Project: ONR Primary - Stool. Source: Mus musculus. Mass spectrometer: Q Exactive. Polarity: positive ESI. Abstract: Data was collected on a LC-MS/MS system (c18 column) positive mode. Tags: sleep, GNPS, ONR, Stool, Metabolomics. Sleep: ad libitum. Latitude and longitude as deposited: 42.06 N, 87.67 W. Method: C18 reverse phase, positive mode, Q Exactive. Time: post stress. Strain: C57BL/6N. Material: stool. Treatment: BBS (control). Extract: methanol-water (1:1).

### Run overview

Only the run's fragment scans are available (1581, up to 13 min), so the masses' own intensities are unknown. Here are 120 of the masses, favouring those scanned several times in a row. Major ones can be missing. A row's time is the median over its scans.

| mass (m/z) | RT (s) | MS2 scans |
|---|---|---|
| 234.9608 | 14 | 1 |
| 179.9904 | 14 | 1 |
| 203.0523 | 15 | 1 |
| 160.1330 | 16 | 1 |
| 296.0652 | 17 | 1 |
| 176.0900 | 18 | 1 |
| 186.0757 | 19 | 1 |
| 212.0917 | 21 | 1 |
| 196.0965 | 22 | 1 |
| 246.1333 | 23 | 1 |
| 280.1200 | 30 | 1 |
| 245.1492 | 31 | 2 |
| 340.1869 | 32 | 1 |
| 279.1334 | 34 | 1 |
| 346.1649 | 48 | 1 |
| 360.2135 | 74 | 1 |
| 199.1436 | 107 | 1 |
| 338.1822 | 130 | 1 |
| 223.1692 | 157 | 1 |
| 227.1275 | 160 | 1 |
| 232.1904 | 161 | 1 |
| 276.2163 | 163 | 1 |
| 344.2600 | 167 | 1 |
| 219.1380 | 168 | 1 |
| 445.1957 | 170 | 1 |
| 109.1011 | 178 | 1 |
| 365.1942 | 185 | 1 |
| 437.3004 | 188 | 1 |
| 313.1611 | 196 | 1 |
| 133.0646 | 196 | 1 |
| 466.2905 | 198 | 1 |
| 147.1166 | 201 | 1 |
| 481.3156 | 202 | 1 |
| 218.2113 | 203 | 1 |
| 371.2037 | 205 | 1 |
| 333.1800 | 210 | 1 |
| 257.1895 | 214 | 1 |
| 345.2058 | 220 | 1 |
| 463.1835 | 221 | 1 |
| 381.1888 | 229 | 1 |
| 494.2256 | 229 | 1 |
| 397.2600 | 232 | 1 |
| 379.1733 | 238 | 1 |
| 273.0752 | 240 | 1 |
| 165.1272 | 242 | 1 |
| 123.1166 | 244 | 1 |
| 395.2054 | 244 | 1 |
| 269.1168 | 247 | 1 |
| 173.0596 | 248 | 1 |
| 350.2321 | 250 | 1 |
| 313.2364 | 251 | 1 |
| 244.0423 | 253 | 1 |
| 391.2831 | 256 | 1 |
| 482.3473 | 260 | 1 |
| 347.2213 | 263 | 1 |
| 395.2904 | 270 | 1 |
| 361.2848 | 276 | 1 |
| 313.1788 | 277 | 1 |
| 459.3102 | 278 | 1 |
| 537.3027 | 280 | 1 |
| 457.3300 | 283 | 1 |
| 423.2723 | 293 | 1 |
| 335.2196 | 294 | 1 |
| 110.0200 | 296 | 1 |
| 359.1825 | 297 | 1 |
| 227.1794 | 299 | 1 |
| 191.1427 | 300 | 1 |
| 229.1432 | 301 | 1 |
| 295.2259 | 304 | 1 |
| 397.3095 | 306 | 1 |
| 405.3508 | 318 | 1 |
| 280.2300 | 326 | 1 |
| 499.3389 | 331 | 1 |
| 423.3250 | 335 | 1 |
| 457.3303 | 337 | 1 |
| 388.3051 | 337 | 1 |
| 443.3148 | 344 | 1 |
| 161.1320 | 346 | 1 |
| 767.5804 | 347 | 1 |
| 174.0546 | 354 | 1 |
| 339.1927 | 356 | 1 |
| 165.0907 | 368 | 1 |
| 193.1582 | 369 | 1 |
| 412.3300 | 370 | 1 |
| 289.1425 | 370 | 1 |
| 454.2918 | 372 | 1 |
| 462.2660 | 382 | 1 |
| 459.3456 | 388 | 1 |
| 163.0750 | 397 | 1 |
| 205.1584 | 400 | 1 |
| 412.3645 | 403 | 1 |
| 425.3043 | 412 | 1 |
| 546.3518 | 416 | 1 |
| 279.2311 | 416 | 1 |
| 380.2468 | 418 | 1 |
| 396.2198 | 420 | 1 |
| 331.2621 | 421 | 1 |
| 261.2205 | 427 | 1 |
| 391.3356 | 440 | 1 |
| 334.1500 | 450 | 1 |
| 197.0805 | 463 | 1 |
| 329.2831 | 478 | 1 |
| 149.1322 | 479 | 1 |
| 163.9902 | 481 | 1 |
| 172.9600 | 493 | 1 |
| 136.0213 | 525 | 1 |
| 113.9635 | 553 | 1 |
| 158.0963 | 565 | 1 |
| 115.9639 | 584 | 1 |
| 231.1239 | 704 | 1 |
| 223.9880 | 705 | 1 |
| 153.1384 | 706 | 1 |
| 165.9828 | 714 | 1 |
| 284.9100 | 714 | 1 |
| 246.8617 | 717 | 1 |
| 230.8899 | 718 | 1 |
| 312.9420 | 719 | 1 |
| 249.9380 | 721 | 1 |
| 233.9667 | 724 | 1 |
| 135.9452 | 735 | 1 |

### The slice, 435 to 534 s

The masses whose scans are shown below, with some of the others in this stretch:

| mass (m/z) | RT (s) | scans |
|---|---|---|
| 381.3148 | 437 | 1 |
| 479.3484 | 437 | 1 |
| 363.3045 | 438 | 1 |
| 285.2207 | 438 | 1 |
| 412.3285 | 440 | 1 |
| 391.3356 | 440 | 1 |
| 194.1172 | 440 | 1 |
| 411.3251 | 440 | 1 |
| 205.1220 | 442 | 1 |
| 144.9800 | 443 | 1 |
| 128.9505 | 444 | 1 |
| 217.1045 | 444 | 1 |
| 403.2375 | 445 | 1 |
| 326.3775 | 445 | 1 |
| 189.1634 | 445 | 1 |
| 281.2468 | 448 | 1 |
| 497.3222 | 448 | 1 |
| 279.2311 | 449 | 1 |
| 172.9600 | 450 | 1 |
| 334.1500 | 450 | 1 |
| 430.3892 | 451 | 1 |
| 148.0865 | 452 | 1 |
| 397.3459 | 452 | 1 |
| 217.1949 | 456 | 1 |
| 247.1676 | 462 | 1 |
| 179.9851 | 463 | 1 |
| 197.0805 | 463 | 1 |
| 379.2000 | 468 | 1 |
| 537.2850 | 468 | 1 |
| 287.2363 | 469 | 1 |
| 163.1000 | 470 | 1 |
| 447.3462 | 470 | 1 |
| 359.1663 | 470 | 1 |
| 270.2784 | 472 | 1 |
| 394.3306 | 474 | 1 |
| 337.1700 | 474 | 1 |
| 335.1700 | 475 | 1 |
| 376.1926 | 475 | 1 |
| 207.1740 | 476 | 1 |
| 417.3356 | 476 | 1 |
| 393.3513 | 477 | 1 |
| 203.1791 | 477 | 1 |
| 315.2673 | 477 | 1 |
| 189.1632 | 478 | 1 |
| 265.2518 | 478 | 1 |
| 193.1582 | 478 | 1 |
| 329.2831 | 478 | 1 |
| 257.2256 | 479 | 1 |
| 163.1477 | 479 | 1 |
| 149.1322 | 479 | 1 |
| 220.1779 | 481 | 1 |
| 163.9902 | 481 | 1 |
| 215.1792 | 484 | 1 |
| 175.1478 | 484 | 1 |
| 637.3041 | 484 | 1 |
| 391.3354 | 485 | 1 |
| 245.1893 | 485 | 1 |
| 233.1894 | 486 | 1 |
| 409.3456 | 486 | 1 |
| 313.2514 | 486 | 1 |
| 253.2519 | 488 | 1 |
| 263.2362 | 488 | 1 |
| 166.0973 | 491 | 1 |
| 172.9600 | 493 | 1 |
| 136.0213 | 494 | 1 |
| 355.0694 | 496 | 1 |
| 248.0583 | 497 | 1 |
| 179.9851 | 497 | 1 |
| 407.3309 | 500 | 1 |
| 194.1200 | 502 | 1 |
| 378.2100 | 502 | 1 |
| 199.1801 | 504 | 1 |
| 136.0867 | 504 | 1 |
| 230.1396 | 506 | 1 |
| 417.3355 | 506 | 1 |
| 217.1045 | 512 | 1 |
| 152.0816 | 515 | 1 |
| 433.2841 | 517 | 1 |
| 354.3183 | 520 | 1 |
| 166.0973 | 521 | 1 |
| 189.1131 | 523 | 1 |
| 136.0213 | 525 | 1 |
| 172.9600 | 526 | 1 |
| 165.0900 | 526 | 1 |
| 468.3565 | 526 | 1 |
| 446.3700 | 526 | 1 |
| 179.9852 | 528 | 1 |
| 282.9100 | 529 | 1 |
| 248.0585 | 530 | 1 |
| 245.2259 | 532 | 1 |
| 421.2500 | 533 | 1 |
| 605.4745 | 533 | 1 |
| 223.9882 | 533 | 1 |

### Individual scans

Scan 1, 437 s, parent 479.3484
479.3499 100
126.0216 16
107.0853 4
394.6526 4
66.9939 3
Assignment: Ion formula C30H48NaO3+; adduct and structure open. Another ion of the same compound would help confirm this.

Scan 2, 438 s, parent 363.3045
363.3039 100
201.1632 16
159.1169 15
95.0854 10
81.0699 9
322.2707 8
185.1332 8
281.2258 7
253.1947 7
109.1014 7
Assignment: Ion formula probably C27H39+. This scan alone may not settle the call.
Annotated peaks:
  363.3039 C27H39+ (precursor)
  281.2258 C21H29+ loss of C6H10
  253.1947 C19H25+ loss of C8H14
  201.1632 C15H21+ loss of C12H18
  185.1332 C14H17+ loss of C13H22
  159.1169 C12H15+
  109.1014 C8H13+
  95.0854 C7H11+
  81.0699 C6H9+

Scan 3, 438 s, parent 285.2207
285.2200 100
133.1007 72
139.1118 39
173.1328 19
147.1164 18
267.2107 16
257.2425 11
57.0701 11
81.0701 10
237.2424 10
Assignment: C20H29O+; most likely C20H28O as [M+H]+. No structure assigned.
Chance of each structure:
  0.32 3,4-didehydro retinol, CC(C=CC1=C(C)C=CCC1(C)C)=CC=CC(C)=CCO as [M+H]+
  0.04 Oryzalexin B, C=CC1(C)C=C2C(O)CC3C(C)(C)C(=O)CCC3(C)C2CC1 as [M+H-H2O]+
  0.04 CC1=C(C)C2C(=CC1C)CCC1C3CCC(=O)C3CCC21 as [M+H]+
  0.60 not listed
Annotated peaks:
  285.2200 C20H29O+ (precursor)
  267.2107 C20H27+ loss of H2O
  173.1328 C13H17+ loss of C7H12O
  147.1164 C11H15+ loss of C9H14O
  139.1118 C9H15O+ loss of C11H14
  133.1007 C10H13+ loss of C10H16O
  81.0701 C6H9+
  57.0701 C4H9+

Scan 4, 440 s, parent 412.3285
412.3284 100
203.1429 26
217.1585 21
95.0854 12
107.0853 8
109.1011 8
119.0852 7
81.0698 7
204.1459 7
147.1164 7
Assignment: Ion formula probably C28H43O2+. The selected precursor is its M+1 isotope peak.

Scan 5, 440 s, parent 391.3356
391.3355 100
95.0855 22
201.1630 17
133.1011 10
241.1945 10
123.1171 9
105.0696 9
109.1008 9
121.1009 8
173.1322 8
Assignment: Ion formula C29H43+; adduct and structure open. Another ion of the same compound would help confirm this.
Annotated peaks:
  391.3355 C29H43+ (precursor)
  241.1945 C18H25+ loss of C11H18
  201.1630 C15H21+ loss of C14H22
  173.1322 C13H17+
  133.1011 C10H13+
  123.1171 C9H15+
  121.1009 C9H13+
  109.1008 C8H13+
  105.0696 C8H9+
  95.0855 C7H11+

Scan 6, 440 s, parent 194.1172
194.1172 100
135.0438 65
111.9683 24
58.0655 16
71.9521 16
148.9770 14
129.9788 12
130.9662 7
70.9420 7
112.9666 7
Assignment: [M]+ of C11H16NO2; best candidate, uncertain: (4-carboxyphenyl)methyl-trimethylazanium, C[N+](C)(C)Cc1ccc(C(=O)O)cc1.

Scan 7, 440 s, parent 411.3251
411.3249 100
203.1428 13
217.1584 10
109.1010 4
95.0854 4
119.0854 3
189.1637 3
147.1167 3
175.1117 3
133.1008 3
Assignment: Ion formula C28H43O2+; adduct and structure open.
Annotated peaks:
  411.3249 C28H43O2+ (precursor)
  217.1584 C15H21O+ loss of C13H22O
  203.1428 C14H19O+
  189.1637 C14H21+
  175.1117 C12H15O+
  147.1167 C11H15+
  133.1008 C10H13+
  119.0854 C9H11+
  109.1010 C8H13+
  95.0854 C7H11+

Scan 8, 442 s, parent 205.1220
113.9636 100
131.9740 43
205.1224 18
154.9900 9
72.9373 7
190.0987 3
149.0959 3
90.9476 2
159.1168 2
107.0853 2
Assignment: Likely inorganic or metal-containing ion.

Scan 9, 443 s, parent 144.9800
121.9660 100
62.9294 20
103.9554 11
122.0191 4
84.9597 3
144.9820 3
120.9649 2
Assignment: Likely inorganic or metal-containing ion.

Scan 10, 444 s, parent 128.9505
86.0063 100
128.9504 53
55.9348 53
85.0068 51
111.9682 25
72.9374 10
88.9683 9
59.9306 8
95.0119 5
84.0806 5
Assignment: Likely inorganic or metal-containing ion.

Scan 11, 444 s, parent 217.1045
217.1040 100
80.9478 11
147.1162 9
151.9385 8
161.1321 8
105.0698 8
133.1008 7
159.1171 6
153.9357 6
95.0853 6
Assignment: Likely inorganic or metal-containing ion. This scan alone may not settle the call.

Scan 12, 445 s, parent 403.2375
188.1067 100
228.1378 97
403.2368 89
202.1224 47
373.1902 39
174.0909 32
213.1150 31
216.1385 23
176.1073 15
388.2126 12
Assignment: Ion formula probably C26H31N2O2+.
Annotated peaks:
  403.2368 C26H31N2O2+ (precursor)
  388.2126 C25H28N2O2+•
  373.1902 C24H25N2O2+ loss of C2H6
  228.1378 C15H18NO+ loss of C11H13NO
  216.1385 C14H18NO+ loss of C12H13NO
  213.1150 C14H15NO+•
  202.1224 C13H16NO+
  188.1067 C12H14NO+
  176.1073 C11H14NO+
  174.0909 C11H12NO+

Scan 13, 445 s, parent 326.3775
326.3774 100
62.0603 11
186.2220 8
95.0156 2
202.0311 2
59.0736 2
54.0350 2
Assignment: Ion formula C22H48N+; adduct and structure open.

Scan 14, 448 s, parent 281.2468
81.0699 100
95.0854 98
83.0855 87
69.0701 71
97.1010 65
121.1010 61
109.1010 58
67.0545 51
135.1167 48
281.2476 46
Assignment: Ion formula C18H33O2+; adduct and structure open. Likely class: Fatty Acyls.
Annotated peaks:
  281.2476 C18H33O2+ (precursor)
  135.1167 C10H15+ loss of C8H18O2
  121.1010 C9H13+ loss of C9H20O2
  109.1010 C8H13+ loss of C10H20O2
  97.1010 C7H13+ loss of C11H20O2
  95.0854 C7H11+ loss of C11H22O2
  83.0855 C6H11+ loss of C12H22O2
  81.0699 C6H9+
  69.0701 C5H9+
  67.0545 C5H7+

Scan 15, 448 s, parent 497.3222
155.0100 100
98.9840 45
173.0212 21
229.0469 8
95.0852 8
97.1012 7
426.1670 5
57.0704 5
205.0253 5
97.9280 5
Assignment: Lipid LPG O-18:1 (C24H49O8P, [M+H]+); chains and positions are not fixed.
Annotated peaks:
  229.0469 C6H14O7P+
  205.0253 C7H10O5P+
  173.0212 C3H10O6P+
  155.0100 C3H8O5P+
  98.9840 H4O4P+
  97.1012 C7H13+
  95.0852 C7H11+
  57.0704 C4H9+

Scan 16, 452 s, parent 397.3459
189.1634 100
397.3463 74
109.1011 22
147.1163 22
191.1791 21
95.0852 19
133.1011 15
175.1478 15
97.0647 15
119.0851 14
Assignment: Ion formula C28H45O+; adduct and structure open.
Annotated peaks:
  397.3463 C28H45O+ (precursor)
  191.1791 C14H23+
  189.1634 C14H21+
  175.1478 C13H19+
  147.1163 C11H15+
  133.1011 C10H13+
  119.0851 C9H11+
  109.1011 C8H13+
  97.0647 C6H9O+
  95.0852 C7H11+

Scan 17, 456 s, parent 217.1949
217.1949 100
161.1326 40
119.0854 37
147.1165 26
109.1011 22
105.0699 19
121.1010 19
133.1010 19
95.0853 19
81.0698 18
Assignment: Ion formula C16H25+; adduct and structure open.
Annotated peaks:
  217.1949 C16H25+ (precursor)
  161.1326 C12H17+ loss of C4H8
  147.1165 C11H15+ loss of C5H10
  133.1010 C10H13+ loss of C6H12
  121.1010 C9H13+ loss of C7H12
  119.0854 C9H11+ loss of C7H14
  109.1011 C8H13+ loss of C8H12
  105.0699 C8H9+ loss of C8H16
  95.0853 C7H11+ loss of C9H14
  81.0698 C6H9+ loss of C10H16

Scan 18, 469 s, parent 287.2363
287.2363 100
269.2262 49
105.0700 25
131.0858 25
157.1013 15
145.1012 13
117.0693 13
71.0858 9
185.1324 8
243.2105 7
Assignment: Ion formula C20H31O+; adduct and structure open.
Annotated peaks:
  287.2363 C20H31O+ (precursor)
  269.2262 C20H29+ loss of H2O
  243.2105 C18H27+ loss of C2H4O
  185.1324 C14H17+ loss of C6H14O
  157.1013 C12H13+ loss of C8H18O
  145.1012 C11H13+ loss of C9H18O
  131.0858 C10H11+ loss of C10H20O
  117.0693 C9H9+ loss of C11H22O
  105.0700 C8H9+ loss of C12H22O
  71.0858 C5H11+

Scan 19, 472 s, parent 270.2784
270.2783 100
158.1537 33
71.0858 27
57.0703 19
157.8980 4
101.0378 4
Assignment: C17H36NO+; most likely C17H35NO as [M+H]+. No structure assigned.
Chance of each structure for C17H35NO [M+H]+:
  0.28 N,N-bis(2-ethylhexyl)formamide, CCCCC(CC)CN(C=O)CC(CC)CCCC
  0.06 N,N-dioctylformamide, CCCCCCCCN(C=O)CCCCCCCC
  0.04 N-octylnonanamide, CCCCCCCCNC(=O)CCCCCCCC
  0.62 not listed
Annotated peaks:
  270.2783 C17H36NO+ (precursor)
  158.1537 C9H20NO+ loss of C8H16
  71.0858 C5H11+ loss of C12H25NO
  57.0703 C4H9+

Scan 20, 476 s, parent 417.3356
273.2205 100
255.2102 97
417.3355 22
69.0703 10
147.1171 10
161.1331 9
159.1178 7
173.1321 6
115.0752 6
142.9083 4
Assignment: Neutral formula C27H44O3 ([M+H]+); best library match Tigogenin, SMILES CC1CCC2(OC1)OC1CC3C4CCC5CC(O)CCC5(C)C4CCC3(C)C1C2C. Belongs to Lipids and lipid-like molecules / Prenol lipids.
Annotated peaks:
  417.3355 C27H45O3+ (precursor)
  273.2205 C19H29O+ loss of C8H16O2
  255.2102 C19H27+ loss of C8H18O3
  173.1321 C13H17+
  161.1331 C12H17+
  147.1171 C11H15+
  115.0752 C6H11O2+
  69.0703 C5H9+

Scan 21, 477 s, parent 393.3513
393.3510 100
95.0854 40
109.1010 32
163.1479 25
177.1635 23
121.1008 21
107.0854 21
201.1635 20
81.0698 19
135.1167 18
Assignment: Ion formula C29H45+; adduct and structure open.
Annotated peaks:
  393.3510 C29H45+ (precursor)
  201.1635 C15H21+ loss of C14H24
  177.1635 C13H21+
  163.1479 C12H19+
  135.1167 C10H15+
  121.1008 C9H13+
  109.1010 C8H13+
  107.0854 C8H11+
  95.0854 C7H11+
  81.0698 C6H9+

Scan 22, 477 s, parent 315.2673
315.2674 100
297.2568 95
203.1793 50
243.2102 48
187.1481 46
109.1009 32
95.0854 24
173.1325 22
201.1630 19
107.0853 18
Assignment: Ion formula C22H35O+; adduct and structure open.
Annotated peaks:
  315.2674 C22H35O+ (precursor)
  297.2568 C22H33+ loss of H2O
  243.2102 C18H27+ loss of C4H8O
  203.1793 C15H23+ loss of C7H12O
  201.1630 C15H21+ loss of C7H14O
  187.1481 C14H19+ loss of C8H16O
  173.1325 C13H17+ loss of C9H18O
  109.1009 C8H13+
  107.0853 C8H11+
  95.0854 C7H11+

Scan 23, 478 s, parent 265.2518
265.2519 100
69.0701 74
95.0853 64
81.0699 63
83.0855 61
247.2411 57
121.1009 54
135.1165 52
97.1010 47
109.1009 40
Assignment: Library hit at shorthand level: FA 18:1 | C18H34O2 | [M+H-H2O]+. Double-bond position and branching are not determined.
Annotated peaks:
  265.2519 C18H33O+ (precursor)
  247.2411 C18H31+ loss of H2O
  135.1165 C10H15+ loss of C8H18O
  121.1009 C9H13+ loss of C9H20O
  109.1009 C8H13+ loss of C10H20O
  97.1010 C7H13+ loss of C11H20O
  95.0853 C7H11+ loss of C11H22O
  83.0855 C6H11+ loss of C12H22O
  81.0699 C6H9+ loss of C12H24O
  69.0701 C5H9+ loss of C13H24O

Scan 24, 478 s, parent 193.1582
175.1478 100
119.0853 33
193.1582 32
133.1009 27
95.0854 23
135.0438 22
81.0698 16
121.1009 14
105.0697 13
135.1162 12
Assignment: Ion formula C13H21O+; adduct and structure open.
Annotated peaks:
  193.1582 C13H21O+ (precursor)
  175.1478 C13H19+ loss of H2O
  135.1162 C10H15+ loss of C3H6O
  133.1009 C10H13+ loss of C3H8O
  121.1009 C9H13+ loss of C4H8O
  119.0853 C9H11+ loss of C4H10O
  105.0697 C8H9+ loss of C5H12O
  95.0854 C7H11+ loss of C6H10O
  81.0698 C6H9+ loss of C7H12O

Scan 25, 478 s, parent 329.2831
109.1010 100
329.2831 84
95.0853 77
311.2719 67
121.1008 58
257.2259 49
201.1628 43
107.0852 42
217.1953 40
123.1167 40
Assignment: Ion formula C23H37O+; adduct and structure open.
Annotated peaks:
  329.2831 C23H37O+ (precursor)
  311.2719 C23H35+ loss of H2O
  257.2259 C19H29+ loss of C4H8O
  217.1953 C16H25+ loss of C7H12O
  201.1628 C15H21+ loss of C8H16O
  123.1167 C9H15+
  121.1008 C9H13+
  109.1010 C8H13+
  107.0852 C8H11+
  95.0853 C7H11+

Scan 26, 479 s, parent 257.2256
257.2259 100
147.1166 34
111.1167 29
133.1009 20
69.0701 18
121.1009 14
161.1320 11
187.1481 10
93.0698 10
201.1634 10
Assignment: Ion formula C19H29+; adduct and structure open.
Annotated peaks:
  257.2259 C19H29+ (precursor)
  201.1634 C15H21+ loss of C4H8
  187.1481 C14H19+ loss of C5H10
  161.1320 C12H17+ loss of C7H12
  147.1166 C11H15+ loss of C8H14
  133.1009 C10H13+ loss of C9H16
  121.1009 C9H13+ loss of C10H16
  111.1167 C8H15+ loss of C11H14
  93.0698 C7H9+ loss of C12H20
  69.0701 C5H9+ loss of C14H20

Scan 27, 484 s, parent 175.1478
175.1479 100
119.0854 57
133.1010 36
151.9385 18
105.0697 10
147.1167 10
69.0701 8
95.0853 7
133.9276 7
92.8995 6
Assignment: Ion formula C13H19+; adduct and structure open.
Annotated peaks:
  175.1479 C13H19+ (precursor)
  147.1167 C11H15+ loss of C2H4
  133.1010 C10H13+ loss of C3H6
  119.0854 C9H11+ loss of C4H8
  105.0697 C8H9+ loss of C5H10
  95.0853 C7H11+ loss of C6H8
  69.0701 C5H9+ loss of C8H10

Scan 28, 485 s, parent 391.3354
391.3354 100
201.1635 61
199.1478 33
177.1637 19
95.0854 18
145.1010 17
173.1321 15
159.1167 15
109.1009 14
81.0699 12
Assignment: Ion formula C29H43+; adduct and structure open. Another ion of the same compound would help confirm this.
Annotated peaks:
  391.3354 C29H43+ (precursor)
  201.1635 C15H21+ loss of C14H22
  199.1478 C15H19+ loss of C14H24
  177.1637 C13H21+
  173.1321 C13H17+
  159.1167 C12H15+
  145.1010 C11H13+
  109.1009 C8H13+
  95.0854 C7H11+
  81.0699 C6H9+

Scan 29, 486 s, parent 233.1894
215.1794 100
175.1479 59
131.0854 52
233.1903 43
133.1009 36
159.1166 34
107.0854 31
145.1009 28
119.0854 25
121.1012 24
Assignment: Ion formula C16H25O+; adduct and structure open.
Annotated peaks:
  233.1903 C16H25O+ (precursor)
  215.1794 C16H23+ loss of H2O
  175.1479 C13H19+ loss of C3H6O
  159.1166 C12H15+ loss of C4H10O
  145.1009 C11H13+ loss of C5H12O
  133.1009 C10H13+ loss of C6H12O
  131.0854 C10H11+ loss of C6H14O
  121.1012 C9H13+ loss of C7H12O
  119.0854 C9H11+ loss of C7H14O
  107.0854 C8H11+ loss of C8H14O

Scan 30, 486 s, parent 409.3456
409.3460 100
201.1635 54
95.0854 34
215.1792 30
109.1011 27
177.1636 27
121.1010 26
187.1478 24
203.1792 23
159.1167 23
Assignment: Ion formula C29H45O+; adduct and structure open.
Annotated peaks:
  409.3460 C29H45O+ (precursor)
  215.1792 C16H23+ loss of C13H22O
  203.1792 C15H23+
  201.1635 C15H21+
  187.1478 C14H19+
  177.1636 C13H21+
  159.1167 C12H15+
  121.1010 C9H13+
  109.1011 C8H13+
  95.0854 C7H11+

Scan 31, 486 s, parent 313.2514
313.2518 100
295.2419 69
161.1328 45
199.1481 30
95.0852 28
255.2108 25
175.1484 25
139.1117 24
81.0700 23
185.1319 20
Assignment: Ion formula C22H33O+; adduct and structure open.
Chance of each structure:
  0.11 CC(C=O)C1CCC2C3=CC=C4CCCCC4(C)C3CCC21C as [M+H]+
  0.08 CC(C=O)C1CCC2C3CC=C4CC(O)CCC4(C)C3CCC12C as [M+H-H2O]+
  0.04 CC(=O)C1CCC2C3=CC=C4CC(C)CCC4(C)C3CCC12C as [M+H]+
  0.04 CC(=O)C1C(C)CC2C3CCC4CC=CCC4(C)C3=CCC21C as [M+H]+
  0.73 not listed
Annotated peaks:
  313.2518 C22H33O+ (precursor)
  295.2419 C22H31+ loss of H2O
  255.2108 C19H27+ loss of C3H6O
  199.1481 C15H19+ loss of C7H14O
  185.1319 C14H17+ loss of C8H16O
  175.1484 C13H19+ loss of C9H14O
  161.1328 C12H17+ loss of C10H16O
  139.1117 C9H15O+ loss of C13H18
  95.0852 C7H11+
  81.0700 C6H9+

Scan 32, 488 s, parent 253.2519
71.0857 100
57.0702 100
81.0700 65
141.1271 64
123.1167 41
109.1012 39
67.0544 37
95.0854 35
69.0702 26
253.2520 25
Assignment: Ion formula C17H33O+; adduct and structure open. Likely class: Fatty Acyls.
Annotated peaks:
  253.2520 C17H33O+ (precursor)
  141.1271 C9H17O+ loss of C8H16
  123.1167 C9H15+ loss of C8H18O
  109.1012 C8H13+ loss of C9H20O
  95.0854 C7H11+ loss of C10H22O
  81.0700 C6H9+ loss of C11H24O
  71.0857 C5H11+ loss of C12H22O
  69.0702 C5H9+ loss of C12H24O
  67.0544 C5H7+ loss of C12H26O
  57.0702 C4H9+ loss of C13H24O

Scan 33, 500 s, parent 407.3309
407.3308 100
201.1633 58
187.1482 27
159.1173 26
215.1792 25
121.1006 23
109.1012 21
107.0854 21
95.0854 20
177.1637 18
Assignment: Ion formula C29H43O+; adduct and structure open.
Annotated peaks:
  407.3308 C29H43O+ (precursor)
  215.1792 C16H23+ loss of C13H20O
  201.1633 C15H21+
  187.1482 C14H19+
  177.1637 C13H21+
  159.1173 C12H15+
  121.1006 C9H13+
  109.1012 C8H13+
  107.0854 C8H11+
  95.0854 C7H11+

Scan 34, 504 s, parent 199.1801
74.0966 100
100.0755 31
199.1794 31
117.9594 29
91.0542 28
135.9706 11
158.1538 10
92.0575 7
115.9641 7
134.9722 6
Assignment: C11H23N2O+; most likely C11H22N2O as [M+H]+. No structure assigned. Likely class: Organic carbonic acids and derivatives.
Chance of each structure for C11H22N2O [M+H]+:
  0.38 3-cyclohexyl-1,1-diethylurea, CCN(CC)C(=O)NC1CCCCC1
  0.62 not listed
Annotated peaks:
  199.1794 C11H23N2O+ (precursor)
  158.1538 C9H20NO+ loss of C2H3N
  100.0755 C5H10NO+ loss of C6H13N
  91.0542 C7H7+
  74.0966 C4H12N+ loss of C7H11NO

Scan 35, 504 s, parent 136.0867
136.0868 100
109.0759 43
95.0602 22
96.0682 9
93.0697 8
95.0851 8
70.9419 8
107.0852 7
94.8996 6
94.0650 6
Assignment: Ion formula C7H10N3+; adduct and structure open.
Annotated peaks:
  136.0868 C7H10N3+ (precursor)
  109.0759 C6H9N2+ loss of HCN
  95.0602 C5H7N2+ loss of C2H3N
  94.0650 C6H8N+ loss of CH2N2

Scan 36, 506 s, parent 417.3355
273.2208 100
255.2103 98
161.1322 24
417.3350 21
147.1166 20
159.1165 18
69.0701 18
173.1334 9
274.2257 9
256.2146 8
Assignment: [M+H]+ of Tigogenin (C27H44O3); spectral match. CC1CCC2(OC1)OC1CC3C4CCC5CC(O)CCC5(C)C4CCC3(C)C1C2C.
Annotated peaks:
  417.3350 C27H45O3+ (precursor)
  273.2208 C19H29O+ loss of C8H16O2
  255.2103 C19H27+ loss of C8H18O3
  161.1322 C12H17+
  159.1165 C12H15+
  147.1166 C11H15+
  69.0701 C5H9+

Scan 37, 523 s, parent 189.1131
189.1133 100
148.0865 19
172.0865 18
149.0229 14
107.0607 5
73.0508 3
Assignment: Ion formula C10H13N4+; adduct and structure open.
Annotated peaks:
  189.1133 C10H13N4+ (precursor)
  172.0865 C10H10N3+ loss of NH3
  148.0865 C8H10N3+ loss of C2H3N
  107.0607 C6H7N2+ loss of C4H6N2

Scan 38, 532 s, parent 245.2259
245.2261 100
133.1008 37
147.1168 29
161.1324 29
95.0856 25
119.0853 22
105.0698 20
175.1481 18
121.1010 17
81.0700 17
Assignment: Ion formula C18H29+; adduct and structure open.
Annotated peaks:
  245.2261 C18H29+ (precursor)
  175.1481 C13H19+ loss of C5H10
  161.1324 C12H17+ loss of C6H12
  147.1168 C11H15+ loss of C7H14
  133.1008 C10H13+ loss of C8H16
  121.1010 C9H13+ loss of C9H16
  119.0853 C9H11+ loss of C9H18
  105.0698 C8H9+ loss of C10H20
  95.0856 C7H11+ loss of C11H18
  81.0700 C6H9+ loss of C12H20

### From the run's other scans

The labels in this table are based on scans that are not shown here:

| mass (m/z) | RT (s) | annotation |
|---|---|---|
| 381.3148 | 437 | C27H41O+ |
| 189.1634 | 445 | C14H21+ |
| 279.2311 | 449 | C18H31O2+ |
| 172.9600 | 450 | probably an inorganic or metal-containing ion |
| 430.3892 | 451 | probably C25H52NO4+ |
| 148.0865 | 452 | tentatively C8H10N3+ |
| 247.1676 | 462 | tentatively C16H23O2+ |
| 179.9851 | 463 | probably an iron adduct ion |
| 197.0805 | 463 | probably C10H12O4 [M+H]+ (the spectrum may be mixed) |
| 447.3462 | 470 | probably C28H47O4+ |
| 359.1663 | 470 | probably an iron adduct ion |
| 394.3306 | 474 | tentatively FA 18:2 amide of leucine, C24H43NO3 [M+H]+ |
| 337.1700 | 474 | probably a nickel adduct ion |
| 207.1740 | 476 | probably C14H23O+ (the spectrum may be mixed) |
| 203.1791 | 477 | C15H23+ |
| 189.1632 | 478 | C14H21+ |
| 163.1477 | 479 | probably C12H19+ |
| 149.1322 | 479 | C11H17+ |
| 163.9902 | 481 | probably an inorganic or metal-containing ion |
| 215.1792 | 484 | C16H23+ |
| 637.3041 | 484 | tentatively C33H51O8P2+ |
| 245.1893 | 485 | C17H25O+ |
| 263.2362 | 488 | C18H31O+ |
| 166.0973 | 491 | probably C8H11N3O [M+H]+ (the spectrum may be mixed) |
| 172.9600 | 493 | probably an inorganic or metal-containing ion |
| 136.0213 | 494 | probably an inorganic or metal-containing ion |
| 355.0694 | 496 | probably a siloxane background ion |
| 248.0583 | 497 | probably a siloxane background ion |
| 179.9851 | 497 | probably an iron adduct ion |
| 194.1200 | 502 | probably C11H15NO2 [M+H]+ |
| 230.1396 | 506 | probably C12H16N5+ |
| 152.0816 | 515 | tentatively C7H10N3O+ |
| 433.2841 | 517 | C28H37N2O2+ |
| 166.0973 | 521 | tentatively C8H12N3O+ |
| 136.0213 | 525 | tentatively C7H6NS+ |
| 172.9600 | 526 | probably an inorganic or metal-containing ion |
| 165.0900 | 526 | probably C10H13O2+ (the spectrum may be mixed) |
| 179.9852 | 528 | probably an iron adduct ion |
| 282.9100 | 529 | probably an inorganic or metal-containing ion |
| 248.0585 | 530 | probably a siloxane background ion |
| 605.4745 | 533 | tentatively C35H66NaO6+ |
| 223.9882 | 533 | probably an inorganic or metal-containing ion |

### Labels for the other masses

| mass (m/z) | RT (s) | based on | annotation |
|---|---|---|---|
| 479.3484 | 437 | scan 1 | probably C30H48NaO3+ |
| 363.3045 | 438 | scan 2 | tentatively C27H39+ |
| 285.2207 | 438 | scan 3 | probably C20H28O [M+H]+ |
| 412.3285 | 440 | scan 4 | perhaps an isotope peak of C28H43O2+ |
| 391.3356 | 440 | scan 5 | probably C29H43+ |
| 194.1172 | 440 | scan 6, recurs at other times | tentatively (4-carboxyphenyl)methyl-trimethylazanium, C11H16NO2 [M]+, usually a lab contaminant (perhaps background, or a peak's tail) |
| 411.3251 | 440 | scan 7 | C28H43O2+ |
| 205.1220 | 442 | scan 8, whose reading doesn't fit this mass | unknown |
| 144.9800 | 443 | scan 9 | probably an inorganic or metal-containing ion |
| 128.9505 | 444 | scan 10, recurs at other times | probably an inorganic or metal-containing ion (perhaps background, or a peak's tail) |
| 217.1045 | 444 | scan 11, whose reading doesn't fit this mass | unknown |
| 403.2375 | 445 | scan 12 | tentatively C26H31N2O2+ |
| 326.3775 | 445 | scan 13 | probably C22H48N+ |
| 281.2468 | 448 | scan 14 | C18H33O2+ |
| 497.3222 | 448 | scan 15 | LPG O-18:1, C24H49O8P [M+H]+ |
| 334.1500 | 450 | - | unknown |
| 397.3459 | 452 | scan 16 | C28H45O+ |
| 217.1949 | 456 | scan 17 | C16H25+ |
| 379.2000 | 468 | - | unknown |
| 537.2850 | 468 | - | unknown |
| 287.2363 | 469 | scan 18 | C20H31O+ |
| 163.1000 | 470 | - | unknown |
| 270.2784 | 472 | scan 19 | probably C17H35NO [M+H]+ |
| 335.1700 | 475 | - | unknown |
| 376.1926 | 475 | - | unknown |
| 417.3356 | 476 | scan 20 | putatively Tigogenin, C27H44O3 [M+H]+ |
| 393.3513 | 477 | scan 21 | C29H45+ |
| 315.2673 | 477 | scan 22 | C22H35O+ |
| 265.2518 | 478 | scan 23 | putatively FA 18:1, C18H34O2 [M+H-H2O]+ |
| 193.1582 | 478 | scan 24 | C13H21O+ |
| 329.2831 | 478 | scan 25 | C23H37O+ |
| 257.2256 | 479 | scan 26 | C19H29+ |
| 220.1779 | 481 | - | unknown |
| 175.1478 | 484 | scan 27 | C13H19+ |
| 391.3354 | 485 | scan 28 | probably C29H43+ |
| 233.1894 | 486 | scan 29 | C16H25O+ |
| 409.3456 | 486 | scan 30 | C29H45O+ |
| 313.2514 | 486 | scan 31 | C22H33O+ |
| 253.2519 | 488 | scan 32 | C17H33O+ |
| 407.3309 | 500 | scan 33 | C29H43O+ |
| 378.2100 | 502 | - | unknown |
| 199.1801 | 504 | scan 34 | probably C11H22N2O [M+H]+ |
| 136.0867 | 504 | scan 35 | C7H10N3+ |
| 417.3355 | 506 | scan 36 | putatively Tigogenin, C27H44O3 [M+H]+ |
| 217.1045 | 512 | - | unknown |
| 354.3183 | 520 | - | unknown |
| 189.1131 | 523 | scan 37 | C10H13N4+ |
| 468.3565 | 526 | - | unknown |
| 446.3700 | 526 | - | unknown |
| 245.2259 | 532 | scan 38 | C18H29+ |
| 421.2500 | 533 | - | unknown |